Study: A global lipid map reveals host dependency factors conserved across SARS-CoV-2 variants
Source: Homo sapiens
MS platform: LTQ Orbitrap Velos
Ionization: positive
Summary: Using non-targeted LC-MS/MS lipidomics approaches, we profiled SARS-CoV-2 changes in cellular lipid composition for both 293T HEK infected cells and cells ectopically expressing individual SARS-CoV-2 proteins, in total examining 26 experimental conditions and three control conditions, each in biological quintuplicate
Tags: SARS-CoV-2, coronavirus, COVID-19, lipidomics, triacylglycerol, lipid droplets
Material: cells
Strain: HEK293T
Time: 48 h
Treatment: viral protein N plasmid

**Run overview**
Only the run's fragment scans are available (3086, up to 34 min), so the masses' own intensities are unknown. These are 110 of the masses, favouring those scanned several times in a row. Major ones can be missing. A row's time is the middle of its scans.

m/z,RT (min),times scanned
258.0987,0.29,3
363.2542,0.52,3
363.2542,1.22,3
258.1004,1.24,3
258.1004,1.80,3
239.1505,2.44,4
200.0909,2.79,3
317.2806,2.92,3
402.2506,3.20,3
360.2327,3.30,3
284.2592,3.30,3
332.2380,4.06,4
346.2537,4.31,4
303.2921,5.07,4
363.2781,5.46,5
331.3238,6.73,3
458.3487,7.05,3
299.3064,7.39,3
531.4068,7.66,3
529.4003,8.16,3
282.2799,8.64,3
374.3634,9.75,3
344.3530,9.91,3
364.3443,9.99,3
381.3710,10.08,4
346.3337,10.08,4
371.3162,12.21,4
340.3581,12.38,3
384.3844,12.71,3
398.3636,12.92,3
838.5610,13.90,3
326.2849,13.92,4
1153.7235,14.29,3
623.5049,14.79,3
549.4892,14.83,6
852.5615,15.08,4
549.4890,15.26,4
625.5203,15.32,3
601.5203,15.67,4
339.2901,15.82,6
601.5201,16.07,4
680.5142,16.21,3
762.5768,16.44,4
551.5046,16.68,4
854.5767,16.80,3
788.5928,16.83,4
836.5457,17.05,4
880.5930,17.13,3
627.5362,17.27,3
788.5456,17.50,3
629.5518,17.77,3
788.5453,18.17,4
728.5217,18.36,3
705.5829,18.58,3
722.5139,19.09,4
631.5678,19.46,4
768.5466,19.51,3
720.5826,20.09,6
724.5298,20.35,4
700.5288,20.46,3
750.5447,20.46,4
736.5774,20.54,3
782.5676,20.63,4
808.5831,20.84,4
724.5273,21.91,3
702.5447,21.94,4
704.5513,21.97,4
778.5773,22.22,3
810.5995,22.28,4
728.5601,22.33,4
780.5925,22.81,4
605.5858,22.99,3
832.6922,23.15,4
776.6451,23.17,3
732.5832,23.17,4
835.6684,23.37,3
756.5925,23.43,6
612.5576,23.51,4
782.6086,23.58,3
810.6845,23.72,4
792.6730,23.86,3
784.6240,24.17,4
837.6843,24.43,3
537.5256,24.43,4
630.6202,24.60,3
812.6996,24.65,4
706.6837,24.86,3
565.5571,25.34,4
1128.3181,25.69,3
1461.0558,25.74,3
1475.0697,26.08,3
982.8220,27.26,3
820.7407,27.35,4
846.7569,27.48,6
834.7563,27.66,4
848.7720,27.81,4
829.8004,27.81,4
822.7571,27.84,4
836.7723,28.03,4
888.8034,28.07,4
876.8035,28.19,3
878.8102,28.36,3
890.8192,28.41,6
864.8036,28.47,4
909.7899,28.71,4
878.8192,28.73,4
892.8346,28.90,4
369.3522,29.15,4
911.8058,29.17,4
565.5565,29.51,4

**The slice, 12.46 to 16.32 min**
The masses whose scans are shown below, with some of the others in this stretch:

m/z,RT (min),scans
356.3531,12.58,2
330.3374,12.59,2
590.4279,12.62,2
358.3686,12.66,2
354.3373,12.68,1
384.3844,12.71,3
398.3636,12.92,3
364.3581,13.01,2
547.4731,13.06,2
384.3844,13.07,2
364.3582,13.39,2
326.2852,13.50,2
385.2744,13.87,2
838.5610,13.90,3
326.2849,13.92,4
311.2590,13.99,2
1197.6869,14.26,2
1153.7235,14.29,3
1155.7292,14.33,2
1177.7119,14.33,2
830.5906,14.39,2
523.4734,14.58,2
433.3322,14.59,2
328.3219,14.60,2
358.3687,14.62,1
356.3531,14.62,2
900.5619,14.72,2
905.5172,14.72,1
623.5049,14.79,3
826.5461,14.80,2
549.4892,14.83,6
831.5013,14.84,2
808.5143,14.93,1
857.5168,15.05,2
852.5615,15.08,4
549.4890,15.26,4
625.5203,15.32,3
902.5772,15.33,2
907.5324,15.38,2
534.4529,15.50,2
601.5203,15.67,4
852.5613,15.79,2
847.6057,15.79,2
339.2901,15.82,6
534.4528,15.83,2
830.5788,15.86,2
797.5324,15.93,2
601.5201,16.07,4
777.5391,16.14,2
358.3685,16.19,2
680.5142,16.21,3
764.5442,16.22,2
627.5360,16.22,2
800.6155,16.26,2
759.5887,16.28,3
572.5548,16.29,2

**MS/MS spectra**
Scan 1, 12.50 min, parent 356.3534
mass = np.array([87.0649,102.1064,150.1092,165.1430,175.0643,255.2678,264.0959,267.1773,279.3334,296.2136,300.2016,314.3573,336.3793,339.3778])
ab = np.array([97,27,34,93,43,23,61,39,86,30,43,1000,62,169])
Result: Ion formula probably C22H46NO2+.

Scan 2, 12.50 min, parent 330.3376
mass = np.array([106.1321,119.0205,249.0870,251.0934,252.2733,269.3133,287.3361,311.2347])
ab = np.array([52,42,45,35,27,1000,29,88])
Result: The ion is C20H44NO2+. Some main peaks are unassigned, so the spectrum may be mixed.

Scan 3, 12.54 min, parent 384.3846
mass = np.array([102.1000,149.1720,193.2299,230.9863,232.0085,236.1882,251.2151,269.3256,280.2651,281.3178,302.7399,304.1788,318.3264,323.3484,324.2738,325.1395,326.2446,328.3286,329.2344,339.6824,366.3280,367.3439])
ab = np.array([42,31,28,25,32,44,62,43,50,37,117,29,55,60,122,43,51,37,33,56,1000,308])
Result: Ion formula probably C24H50NO2+. Some main peaks are unassigned, so the spectrum may be mixed.

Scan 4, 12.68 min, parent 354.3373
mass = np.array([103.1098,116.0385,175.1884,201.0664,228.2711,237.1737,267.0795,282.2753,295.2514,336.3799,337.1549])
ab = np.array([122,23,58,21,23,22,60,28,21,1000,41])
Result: Ion formula probably C22H44NO2+. A better scan would help confirm this. Some main peaks are unassigned, so the spectrum may be mixed.

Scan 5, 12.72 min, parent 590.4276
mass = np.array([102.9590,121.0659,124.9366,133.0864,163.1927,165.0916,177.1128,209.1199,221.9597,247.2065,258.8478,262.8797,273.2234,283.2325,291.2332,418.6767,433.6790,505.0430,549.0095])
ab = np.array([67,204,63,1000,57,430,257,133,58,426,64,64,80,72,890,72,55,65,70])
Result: [M+NH4]+ of C31H56O9; a weak lead is CCCCCCCCCc1ccc(OCCOCCOCCOCCOCCOCCOCCOCCO)cc1 or something close to it. Estimated probability 0.52.
Chance of each structure for C31H56O9 [M+NH4]+:
- 33% CCCCCCCCCc1ccc(OCCOCCOCCOCCOCCOCCOCCOCCO)cc1
- 4% CCC(C)CCC(CC)c1ccc(OCCOCCOCCOCCOCCOCCOCCOCCO)cc1
- 4% CCCCCCC(C)(C)c1ccc(OCCOCCOCCOCCOCCOCCOCCOCCO)cc1
- 3% CCCCC(CCCC)c1ccc(OCCOCCOCCOCCOCCOCCOCCOCCO)cc1
- 56% something else
Assigned peaks:
- 291.2332 = C19H31O2+
- 247.2065 = C17H27O+
- 209.1199 = C15H15N+•
- 165.0916 = C10H13O2+
- 121.0659 = C8H9O+

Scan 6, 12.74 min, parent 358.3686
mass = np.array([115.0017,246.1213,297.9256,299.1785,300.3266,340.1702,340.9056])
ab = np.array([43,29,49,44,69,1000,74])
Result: Ion formula probably C22H48NO2+. Some main peaks are unassigned, so the spectrum may be mixed.

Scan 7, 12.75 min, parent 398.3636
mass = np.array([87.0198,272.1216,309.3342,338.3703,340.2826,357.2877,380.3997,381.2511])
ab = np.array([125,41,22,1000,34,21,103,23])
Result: Ion formula probably C24H48NO3+. A better scan would help confirm this. Some main peaks are unassigned, so the spectrum may be mixed.

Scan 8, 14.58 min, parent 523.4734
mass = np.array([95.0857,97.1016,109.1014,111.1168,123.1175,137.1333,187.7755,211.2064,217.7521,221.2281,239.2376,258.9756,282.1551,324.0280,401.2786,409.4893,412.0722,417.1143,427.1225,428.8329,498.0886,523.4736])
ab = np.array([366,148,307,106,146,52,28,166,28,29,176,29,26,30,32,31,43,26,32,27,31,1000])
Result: Ion formula probably C33H63O4+.
Assigned peaks:
- 523.4736 = C33H63O4+ precursor
- 239.2376 = C16H31O+
- 211.2064 = C14H27O+
- 137.1333 = C10H17+
- 123.1175 = C9H15+
- 111.1168 = C8H15+
- 109.1014 = C8H13+
- 97.1016 = C7H13+
- 95.0857 = C7H11+

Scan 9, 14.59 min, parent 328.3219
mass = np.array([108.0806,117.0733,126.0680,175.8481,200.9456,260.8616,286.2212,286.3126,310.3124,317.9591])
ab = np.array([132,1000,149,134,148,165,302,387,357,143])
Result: Mass differences fit H2O to 310.3124, C2H2O to 286.3126. Fragments with one fitting formula: 108.0806 C7H10N+.

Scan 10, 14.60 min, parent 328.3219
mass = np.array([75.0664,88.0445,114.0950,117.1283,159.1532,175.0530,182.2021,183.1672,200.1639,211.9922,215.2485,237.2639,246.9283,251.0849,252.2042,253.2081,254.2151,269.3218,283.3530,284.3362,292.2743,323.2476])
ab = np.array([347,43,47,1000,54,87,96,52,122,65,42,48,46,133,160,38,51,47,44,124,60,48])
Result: The ion is C20H42NO2+. Estimated probability 0.98.
Assigned peaks:
- 269.3218 = C19H41+ loss of CHNO2
- 117.1283 = C7H17O+

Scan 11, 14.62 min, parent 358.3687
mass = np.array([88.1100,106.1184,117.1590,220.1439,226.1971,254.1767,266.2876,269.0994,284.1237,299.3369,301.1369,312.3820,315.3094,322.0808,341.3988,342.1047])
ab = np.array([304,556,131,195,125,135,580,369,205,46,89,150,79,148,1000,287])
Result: Ion formula probably C22H48NO2+.

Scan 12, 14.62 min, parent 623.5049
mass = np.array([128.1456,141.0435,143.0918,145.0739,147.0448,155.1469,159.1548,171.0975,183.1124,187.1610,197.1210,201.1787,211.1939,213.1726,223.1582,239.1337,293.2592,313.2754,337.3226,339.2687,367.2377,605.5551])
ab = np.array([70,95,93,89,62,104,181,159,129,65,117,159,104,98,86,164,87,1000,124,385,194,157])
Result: Ion formula probably C41H67O4+. A better scan would help confirm this. Some main peaks are unassigned, so the spectrum may be mixed.

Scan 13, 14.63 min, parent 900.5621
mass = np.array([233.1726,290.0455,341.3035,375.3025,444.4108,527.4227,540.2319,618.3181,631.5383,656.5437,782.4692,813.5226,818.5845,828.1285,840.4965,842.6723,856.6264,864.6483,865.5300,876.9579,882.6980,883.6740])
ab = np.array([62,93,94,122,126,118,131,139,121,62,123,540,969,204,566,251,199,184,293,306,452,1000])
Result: Ion formula probably C47H83NO13P+. A better scan would help confirm this.

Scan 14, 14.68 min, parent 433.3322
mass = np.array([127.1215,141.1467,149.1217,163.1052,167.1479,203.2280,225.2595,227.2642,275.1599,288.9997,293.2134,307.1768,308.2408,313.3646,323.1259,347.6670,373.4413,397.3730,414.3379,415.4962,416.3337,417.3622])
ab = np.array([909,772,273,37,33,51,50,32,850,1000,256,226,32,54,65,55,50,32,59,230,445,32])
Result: The ion is C27H45O4+. A better scan would help confirm this. Some main peaks are unassigned, so the spectrum may be mixed.

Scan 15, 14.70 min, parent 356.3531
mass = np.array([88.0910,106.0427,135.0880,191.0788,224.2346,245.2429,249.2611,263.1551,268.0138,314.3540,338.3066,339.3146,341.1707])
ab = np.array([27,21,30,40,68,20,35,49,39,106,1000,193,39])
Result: The ion is C22H46NO2+. Some main peaks are unassigned, so the spectrum may be mixed.

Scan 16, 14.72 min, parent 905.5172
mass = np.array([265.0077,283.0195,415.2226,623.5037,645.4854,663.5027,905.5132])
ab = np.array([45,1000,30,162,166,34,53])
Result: [M+Na]+ of PI 38:6, C47H79O13P. Estimated probability 0.97.
Assigned peaks:
- 905.5132 = C47H79NaO13P+ precursor
- 283.0195 = C6H13NaO9P+

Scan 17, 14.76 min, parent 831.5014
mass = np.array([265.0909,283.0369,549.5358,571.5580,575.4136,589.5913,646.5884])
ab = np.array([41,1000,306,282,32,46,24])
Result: Likely formula C41H77O13P ([M+Na]+, ion C41H77NaO13P+). Estimated probability 0.80. Class: Glycerophospholipids. A better scan would help confirm this.
Assigned peaks:
- 265.0909 = C8H18NaO8+

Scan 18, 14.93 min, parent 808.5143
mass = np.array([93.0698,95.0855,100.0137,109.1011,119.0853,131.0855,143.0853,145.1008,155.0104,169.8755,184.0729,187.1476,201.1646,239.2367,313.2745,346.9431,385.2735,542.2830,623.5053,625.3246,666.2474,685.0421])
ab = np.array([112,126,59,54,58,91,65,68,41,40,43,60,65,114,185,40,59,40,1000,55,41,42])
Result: phosphatidylserine; PS 38:6; C44H74NO10P; [M+H]+.
Assigned peaks:
- 623.5053 = C41H67O4+ loss of C3H8NO6P
- 313.2745 = C19H37O3+
- 239.2367 = C16H31O+
- 201.1646 = C15H21+
- 155.0104 = C3H8O5P+
- 145.1008 = C11H13+
- 143.0853 = C11H11+
- 131.0855 = C10H11+
- 119.0853 = C9H11+
- 109.1011 = C8H13+
- 95.0855 = C7H11+
- 93.0698 = C7H9+

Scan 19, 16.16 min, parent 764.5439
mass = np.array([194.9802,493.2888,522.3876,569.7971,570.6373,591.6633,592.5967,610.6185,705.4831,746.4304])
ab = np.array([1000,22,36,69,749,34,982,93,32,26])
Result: Ion formula probably C40H79NO10P+. A better scan would help confirm this. Some main peaks are unassigned, so the spectrum may be mixed.

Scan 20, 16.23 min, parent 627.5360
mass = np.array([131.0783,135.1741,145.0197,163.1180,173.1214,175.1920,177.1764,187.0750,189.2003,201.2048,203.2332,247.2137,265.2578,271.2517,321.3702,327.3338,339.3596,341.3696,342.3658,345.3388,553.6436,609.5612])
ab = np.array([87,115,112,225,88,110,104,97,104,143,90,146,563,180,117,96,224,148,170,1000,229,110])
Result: Ion formula probably C41H71O4+. Some main peaks are unassigned, so the spectrum may be mixed.

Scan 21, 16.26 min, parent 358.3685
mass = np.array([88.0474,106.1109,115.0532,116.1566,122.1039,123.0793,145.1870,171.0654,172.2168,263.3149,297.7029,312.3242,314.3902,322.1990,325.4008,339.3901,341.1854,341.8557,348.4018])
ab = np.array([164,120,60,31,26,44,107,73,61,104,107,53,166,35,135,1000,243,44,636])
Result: Ion formula probably C22H48NO2+.

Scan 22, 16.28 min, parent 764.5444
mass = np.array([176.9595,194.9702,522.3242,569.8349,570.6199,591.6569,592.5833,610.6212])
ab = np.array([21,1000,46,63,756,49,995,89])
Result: Ion formula probably C40H79NO10P+. A better scan would help confirm this.

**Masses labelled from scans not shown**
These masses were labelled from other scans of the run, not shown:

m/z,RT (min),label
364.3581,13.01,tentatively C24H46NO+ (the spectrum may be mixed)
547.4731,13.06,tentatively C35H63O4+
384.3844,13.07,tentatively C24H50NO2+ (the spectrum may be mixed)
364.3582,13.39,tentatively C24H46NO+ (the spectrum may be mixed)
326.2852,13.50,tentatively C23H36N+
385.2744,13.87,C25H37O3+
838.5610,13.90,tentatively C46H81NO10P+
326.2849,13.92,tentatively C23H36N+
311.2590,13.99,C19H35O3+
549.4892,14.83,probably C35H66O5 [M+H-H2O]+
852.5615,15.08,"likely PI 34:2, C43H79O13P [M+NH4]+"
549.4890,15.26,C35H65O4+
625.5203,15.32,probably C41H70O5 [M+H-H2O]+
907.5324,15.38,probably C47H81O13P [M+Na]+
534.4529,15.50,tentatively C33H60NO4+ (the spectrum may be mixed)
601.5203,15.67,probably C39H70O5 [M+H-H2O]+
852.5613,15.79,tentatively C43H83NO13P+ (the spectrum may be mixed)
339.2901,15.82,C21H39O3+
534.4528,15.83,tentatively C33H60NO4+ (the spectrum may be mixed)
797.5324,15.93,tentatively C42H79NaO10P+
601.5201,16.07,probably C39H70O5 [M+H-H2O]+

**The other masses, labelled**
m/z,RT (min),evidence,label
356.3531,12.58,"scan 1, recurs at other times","tentatively C22H46NO2+ (perhaps background, or a peak's tail)"
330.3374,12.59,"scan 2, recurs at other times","probably C20H44NO2+ (the spectrum may be mixed) (perhaps background, or a peak's tail)"
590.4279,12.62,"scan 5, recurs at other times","tentatively CCCCCCCCCc1ccc(OCCOCCOCCOCCOCCOCCOCCOCCO)cc1 or an isomer, C31H56O9 [M+NH4]+, usually a lab contaminant (perhaps background, or a peak's tail)"
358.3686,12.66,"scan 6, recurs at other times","tentatively C22H48NO2+ (the spectrum may be mixed) (perhaps background, or a peak's tail)"
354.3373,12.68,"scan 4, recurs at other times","tentatively C22H44NO2+ (the spectrum may be mixed) (perhaps background, or a peak's tail)"
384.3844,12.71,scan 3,tentatively C24H50NO2+ (the spectrum may be mixed)
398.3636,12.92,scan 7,tentatively C24H48NO3+ (the spectrum may be mixed)
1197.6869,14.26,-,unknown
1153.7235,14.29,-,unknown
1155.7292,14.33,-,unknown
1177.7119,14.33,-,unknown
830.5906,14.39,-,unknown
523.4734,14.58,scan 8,tentatively C33H63O4+
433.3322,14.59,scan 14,probably C27H45O4+ (the spectrum may be mixed)
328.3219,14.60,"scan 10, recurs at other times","C20H42NO2+ (perhaps background, or a peak's tail)"
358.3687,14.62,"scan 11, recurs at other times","tentatively C22H48NO2+ (perhaps background, or a peak's tail)"
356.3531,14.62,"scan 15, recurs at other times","probably C22H46NO2+ (the spectrum may be mixed) (perhaps background, or a peak's tail)"
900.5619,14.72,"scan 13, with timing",probably [M+NH4]+ of the molecule that gives 905.5172 (PI 38:6)
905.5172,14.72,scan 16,"PI 38:6, C47H79O13P [M+Na]+"
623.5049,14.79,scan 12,tentatively C41H67O4+ (the spectrum may be mixed)
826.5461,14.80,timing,probably [M+NH4]+ of the molecule that gives 831.5013 (C41H77O13P)
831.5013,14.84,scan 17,probably C41H77O13P [M+Na]+
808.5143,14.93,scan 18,"PS 38:6, C44H74NO10P [M+H]+"
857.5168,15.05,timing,probably [M+Na]+ of the molecule that gives 852.5615 (likely PI 34:2)
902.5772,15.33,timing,probably [M+NH4]+ of the molecule that gives 907.5324 (C47H81O13P)
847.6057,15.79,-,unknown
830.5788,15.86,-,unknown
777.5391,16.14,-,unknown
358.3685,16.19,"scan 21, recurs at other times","tentatively C22H48NO2+ (perhaps background, or a peak's tail)"
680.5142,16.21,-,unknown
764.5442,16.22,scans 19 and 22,tentatively C40H79NO10P+ (the spectrum may be mixed)
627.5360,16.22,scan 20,tentatively C41H71O4+ (the spectrum may be mixed)
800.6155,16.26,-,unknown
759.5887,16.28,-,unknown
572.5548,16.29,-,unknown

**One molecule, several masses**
- At 14.72 min, 2 masses probably come from one molecule, PI 38:6 (C47H79O13P): 905.5172 [M+Na]+ and 900.5619 [M+NH4]+.
- At 14.84 min, 2 masses probably come from one molecule, C41H77O13P: 831.5013 [M+Na]+ and 826.5461 [M+NH4]+.
- At 15.08 min, 2 masses probably come from one molecule, likely PI 34:2 (C43H79O13P): 852.5615 [M+NH4]+ and 857.5168 [M+Na]+.
- At 15.38 min, 2 masses probably come from one molecule, C47H81O13P: 907.5324 [M+Na]+ and 902.5772 [M+NH4]+.